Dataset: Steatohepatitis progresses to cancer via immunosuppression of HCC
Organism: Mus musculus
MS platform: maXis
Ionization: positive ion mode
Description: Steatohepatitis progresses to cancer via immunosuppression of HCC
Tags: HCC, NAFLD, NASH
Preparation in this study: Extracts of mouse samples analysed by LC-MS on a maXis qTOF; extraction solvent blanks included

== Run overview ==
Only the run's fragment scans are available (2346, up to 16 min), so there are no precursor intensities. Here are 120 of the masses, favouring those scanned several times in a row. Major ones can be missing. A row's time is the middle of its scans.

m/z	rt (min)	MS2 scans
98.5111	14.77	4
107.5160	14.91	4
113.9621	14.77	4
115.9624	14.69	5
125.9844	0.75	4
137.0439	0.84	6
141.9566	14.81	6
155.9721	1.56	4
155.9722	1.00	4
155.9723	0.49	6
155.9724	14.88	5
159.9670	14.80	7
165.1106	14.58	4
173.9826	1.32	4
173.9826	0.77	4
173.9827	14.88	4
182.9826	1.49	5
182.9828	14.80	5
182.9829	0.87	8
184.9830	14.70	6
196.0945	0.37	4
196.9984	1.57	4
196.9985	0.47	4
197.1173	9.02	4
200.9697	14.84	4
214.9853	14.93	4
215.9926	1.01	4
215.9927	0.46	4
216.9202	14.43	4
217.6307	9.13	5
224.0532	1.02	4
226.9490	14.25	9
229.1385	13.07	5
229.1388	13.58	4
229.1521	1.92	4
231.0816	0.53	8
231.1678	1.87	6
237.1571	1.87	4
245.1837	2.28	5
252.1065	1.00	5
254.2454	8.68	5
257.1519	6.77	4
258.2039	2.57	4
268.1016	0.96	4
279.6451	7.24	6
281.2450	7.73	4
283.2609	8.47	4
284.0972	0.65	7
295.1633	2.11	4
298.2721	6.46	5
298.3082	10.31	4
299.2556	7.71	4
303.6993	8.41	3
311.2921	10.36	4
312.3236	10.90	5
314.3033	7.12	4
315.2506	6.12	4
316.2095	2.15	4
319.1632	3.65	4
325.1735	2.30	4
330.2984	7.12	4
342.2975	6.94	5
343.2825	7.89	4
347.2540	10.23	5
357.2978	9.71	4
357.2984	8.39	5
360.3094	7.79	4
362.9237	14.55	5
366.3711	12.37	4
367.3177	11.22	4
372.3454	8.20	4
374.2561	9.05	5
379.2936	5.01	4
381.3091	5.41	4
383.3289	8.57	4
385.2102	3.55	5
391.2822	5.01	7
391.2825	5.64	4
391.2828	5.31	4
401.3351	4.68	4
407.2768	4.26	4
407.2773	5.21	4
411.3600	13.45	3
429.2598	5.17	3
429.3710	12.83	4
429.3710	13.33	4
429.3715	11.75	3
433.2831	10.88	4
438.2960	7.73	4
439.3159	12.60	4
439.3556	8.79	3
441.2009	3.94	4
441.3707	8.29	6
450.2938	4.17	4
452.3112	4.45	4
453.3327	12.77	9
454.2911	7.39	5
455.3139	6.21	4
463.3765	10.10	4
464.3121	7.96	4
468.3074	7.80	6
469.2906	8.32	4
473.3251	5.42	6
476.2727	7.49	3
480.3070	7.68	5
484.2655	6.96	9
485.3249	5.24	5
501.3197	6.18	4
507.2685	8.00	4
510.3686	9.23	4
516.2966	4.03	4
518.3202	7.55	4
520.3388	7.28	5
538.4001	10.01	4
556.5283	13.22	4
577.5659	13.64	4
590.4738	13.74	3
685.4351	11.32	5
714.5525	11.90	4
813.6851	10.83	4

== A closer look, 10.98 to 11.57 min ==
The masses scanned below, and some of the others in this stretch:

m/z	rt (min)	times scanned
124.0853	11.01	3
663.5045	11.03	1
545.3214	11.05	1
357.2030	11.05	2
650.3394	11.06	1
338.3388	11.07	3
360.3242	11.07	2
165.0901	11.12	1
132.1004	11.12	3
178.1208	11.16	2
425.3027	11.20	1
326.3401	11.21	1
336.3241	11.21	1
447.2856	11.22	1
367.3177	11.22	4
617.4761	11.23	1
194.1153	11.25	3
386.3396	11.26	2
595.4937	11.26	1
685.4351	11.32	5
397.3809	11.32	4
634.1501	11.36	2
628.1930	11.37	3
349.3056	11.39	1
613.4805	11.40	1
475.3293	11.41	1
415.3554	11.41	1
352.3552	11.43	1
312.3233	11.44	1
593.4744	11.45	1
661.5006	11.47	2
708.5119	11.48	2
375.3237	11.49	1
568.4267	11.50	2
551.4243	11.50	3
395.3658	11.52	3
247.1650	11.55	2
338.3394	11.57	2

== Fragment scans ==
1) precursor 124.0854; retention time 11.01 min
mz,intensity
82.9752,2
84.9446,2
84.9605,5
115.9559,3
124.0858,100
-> Ion formula probably C6H10N3+. A better scan would help confirm this.

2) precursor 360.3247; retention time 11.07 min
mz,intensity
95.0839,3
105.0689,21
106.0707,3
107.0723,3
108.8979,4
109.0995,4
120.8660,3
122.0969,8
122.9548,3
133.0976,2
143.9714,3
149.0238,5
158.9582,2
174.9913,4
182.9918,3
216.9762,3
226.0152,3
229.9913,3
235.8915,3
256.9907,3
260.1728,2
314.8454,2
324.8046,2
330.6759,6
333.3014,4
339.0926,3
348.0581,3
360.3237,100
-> [M+H]+ of C24H41NO; a weak lead is C16 0 N-Acyl 2-phenylethylamine, CCCCCCCCCCCCCCCC(=O)NCCc1ccccc1 or something close to it.

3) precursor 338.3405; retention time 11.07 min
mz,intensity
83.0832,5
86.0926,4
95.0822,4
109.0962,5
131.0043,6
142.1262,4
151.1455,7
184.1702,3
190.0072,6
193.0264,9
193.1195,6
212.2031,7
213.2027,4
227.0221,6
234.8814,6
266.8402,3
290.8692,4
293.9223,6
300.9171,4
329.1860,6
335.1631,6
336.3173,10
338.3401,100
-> Ion formula probably C22H44NO+. A better scan would help confirm this.

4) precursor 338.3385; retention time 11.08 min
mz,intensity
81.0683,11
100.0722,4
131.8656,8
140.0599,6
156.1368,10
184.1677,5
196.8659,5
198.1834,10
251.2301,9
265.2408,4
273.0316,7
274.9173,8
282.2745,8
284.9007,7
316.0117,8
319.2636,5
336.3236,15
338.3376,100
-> Ion formula probably C22H44NO+. A better scan would help confirm this.

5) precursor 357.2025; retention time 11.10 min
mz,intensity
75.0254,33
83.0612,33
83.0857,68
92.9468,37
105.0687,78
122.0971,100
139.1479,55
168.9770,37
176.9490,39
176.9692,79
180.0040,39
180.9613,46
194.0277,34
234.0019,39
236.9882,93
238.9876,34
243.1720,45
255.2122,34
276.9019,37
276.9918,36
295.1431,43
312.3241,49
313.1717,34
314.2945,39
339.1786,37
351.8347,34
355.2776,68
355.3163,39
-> By mass alone: 105.0687 C8H9+, 83.0857 C6H11+. No formula scored well. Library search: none.

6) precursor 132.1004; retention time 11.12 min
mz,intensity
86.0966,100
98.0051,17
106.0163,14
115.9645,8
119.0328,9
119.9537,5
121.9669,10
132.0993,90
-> Ion C6H14NO2+, likely [M+H]+ of C6H13NO2; structure open. A better scan would help confirm this. (p = 0.93).
Fragment ions: 86.0966 C5H12N+ loss of CH2O2; 132.0993 precursor
Ranked candidates for C6H13NO2 [M+H]+: Leucine, CC(C)CC(N)C(=O)O (0.47); Isoleucine, CCC(C)C(N)C(=O)O (0.06); none of these (0.47)

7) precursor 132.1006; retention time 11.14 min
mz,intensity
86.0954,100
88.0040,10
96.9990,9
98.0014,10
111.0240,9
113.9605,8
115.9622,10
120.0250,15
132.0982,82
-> Neutral losses: CH2O2 to 86.0954. By mass alone: 86.0954 C5H12N+. Possible markers: 86.0954 (leucine or isoleucine immonium). Candidate ion formulas, none certain: C6H14NO2+ 0.16. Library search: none.

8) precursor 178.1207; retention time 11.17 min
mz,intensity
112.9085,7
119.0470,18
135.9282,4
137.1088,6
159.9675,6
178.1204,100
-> Ion formula probably C11H16NO+. A better scan would help confirm this.

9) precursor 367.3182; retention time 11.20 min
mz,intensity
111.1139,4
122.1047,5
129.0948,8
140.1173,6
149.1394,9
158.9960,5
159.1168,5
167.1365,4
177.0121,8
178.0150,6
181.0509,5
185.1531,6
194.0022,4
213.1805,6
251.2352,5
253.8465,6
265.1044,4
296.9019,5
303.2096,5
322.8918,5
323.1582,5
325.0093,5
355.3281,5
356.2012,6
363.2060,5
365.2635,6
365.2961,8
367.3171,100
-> Ion formula probably C21H44NaO3+. A better scan would help confirm this.

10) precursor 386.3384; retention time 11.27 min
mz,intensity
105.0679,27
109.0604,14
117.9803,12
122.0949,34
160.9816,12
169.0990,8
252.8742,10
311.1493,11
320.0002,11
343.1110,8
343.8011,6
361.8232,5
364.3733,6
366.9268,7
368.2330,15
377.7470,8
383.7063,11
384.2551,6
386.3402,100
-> Tentatively the lipid FA 18:1 amide of phenethylamine (C26H43NO, [M+H]+).

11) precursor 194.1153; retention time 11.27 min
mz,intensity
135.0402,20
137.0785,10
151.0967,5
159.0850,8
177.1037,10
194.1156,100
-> Ion formula probably C11H16NO2+. A better scan would help confirm this.

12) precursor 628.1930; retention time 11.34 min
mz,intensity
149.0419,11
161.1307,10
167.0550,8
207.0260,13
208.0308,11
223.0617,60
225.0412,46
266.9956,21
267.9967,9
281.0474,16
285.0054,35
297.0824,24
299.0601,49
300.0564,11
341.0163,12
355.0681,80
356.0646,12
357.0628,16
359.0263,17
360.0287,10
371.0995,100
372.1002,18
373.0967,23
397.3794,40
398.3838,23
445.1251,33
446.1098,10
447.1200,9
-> By mass alone: 161.1307 C12H17+. No formula scored well. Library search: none.

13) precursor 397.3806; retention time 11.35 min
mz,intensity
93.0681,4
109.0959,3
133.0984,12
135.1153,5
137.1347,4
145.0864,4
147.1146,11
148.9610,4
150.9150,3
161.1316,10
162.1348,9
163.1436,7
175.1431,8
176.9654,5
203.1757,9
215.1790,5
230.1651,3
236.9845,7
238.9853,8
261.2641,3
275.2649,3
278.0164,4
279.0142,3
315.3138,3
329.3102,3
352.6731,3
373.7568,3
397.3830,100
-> By mass alone: 161.1316 C12H17+, 147.1146 C11H15+, 135.1153 C10H15+. No formula scored well. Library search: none.

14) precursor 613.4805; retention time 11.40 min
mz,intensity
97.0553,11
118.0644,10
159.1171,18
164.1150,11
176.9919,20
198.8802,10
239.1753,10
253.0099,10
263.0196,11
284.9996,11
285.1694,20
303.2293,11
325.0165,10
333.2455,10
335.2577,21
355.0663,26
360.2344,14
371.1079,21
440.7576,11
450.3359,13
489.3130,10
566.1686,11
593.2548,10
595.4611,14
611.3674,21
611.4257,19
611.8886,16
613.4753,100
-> Ion formula probably C39H65O5+.

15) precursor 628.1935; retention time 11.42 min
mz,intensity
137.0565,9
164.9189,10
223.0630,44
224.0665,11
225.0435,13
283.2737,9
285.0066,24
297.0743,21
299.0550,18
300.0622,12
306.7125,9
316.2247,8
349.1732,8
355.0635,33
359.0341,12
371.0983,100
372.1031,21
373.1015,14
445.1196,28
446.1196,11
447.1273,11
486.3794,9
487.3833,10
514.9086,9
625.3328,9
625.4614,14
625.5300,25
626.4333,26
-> Reads as siloxane background ion. A better scan would help confirm this. (p = 0.93)

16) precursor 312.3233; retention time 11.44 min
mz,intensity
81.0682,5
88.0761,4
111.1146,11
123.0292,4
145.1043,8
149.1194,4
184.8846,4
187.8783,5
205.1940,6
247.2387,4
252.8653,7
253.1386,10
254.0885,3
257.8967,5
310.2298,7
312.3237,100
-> Ion formula probably C20H42NO+. A better scan would help confirm this.

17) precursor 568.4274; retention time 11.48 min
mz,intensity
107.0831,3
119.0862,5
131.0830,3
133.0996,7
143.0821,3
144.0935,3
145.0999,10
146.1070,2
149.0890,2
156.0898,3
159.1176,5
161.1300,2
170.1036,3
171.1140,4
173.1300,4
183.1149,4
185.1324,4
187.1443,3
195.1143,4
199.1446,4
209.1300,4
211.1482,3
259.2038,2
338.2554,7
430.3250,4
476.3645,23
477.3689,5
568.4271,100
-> By mass alone: 145.0999 C11H13+, 133.0996 C10H13+. No formula scored well. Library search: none.

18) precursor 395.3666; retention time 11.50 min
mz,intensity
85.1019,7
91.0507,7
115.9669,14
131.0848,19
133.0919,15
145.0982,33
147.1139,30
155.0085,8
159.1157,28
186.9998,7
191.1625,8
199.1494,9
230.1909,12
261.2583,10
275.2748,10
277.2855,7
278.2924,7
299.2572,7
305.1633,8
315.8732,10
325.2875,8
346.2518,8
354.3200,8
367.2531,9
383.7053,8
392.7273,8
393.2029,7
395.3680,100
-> By mass alone: 159.1157 C12H15+, 131.0848 C10H11+. No formula scored well. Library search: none.

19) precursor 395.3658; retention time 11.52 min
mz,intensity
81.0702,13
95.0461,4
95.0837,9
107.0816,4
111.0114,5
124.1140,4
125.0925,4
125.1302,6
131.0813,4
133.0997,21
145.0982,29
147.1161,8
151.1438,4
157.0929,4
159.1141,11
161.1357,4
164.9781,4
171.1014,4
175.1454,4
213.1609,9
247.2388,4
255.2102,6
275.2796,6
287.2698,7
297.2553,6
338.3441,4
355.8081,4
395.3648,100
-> Ion formula probably C29H47+.

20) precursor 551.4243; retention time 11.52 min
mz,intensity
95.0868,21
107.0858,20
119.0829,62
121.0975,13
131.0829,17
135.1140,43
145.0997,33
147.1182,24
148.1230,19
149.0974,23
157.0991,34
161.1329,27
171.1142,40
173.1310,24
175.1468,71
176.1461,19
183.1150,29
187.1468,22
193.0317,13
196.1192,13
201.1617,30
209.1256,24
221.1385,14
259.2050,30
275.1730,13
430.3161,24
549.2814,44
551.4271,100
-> By mass alone: 173.1310 C13H17+, 157.0991 C12H13+, 145.0997 C11H13+. No formula scored well. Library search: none.

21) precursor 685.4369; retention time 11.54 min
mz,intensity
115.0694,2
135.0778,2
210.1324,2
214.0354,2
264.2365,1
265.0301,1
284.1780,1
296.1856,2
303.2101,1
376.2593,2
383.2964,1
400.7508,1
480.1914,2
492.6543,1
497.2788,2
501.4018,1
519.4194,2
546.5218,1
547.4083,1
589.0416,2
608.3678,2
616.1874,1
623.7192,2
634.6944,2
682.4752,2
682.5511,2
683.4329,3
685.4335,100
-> Ion formula probably C42H63NaO4P+. Another ion of the same compound would help confirm this.

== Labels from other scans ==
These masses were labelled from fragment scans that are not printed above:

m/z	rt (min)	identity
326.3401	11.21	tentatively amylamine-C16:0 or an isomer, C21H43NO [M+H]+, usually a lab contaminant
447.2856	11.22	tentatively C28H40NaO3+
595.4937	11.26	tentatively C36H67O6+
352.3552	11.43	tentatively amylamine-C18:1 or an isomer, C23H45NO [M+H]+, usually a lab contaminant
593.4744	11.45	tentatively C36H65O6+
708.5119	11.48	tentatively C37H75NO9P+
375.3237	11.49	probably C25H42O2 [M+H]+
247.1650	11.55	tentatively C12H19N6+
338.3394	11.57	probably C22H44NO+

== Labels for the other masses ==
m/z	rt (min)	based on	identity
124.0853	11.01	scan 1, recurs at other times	tentatively C6H10N3+ (perhaps background, or a peak's tail)
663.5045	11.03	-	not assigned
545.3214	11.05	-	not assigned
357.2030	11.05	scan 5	not assigned
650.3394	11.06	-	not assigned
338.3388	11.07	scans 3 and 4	tentatively C22H44NO+
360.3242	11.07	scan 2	tentatively C16 0 N-Acyl 2-phenylethylamine or an isomer, C24H41NO [M+H]+
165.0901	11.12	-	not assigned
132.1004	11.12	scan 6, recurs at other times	probably C6H13NO2 [M+H]+ (perhaps background, or a peak's tail)
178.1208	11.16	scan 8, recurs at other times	tentatively C11H16NO+ (perhaps background, or a peak's tail)
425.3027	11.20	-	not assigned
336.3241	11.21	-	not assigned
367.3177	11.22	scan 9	tentatively C21H44NaO3+
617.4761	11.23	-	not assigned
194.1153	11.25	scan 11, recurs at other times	tentatively C11H16NO2+ (perhaps background, or a peak's tail)
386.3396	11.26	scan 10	tentatively FA 18:1 amide of phenethylamine, C26H43NO [M+H]+
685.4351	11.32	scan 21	tentatively C42H63NaO4P+
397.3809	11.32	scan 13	not assigned
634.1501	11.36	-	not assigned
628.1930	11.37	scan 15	probably a siloxane background ion
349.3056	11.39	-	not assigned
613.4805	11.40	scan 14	tentatively C39H65O5+
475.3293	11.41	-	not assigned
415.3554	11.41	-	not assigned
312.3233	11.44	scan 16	tentatively C20H42NO+
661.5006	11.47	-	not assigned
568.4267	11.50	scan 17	not assigned
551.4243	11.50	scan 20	not assigned
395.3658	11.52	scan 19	tentatively C29H47+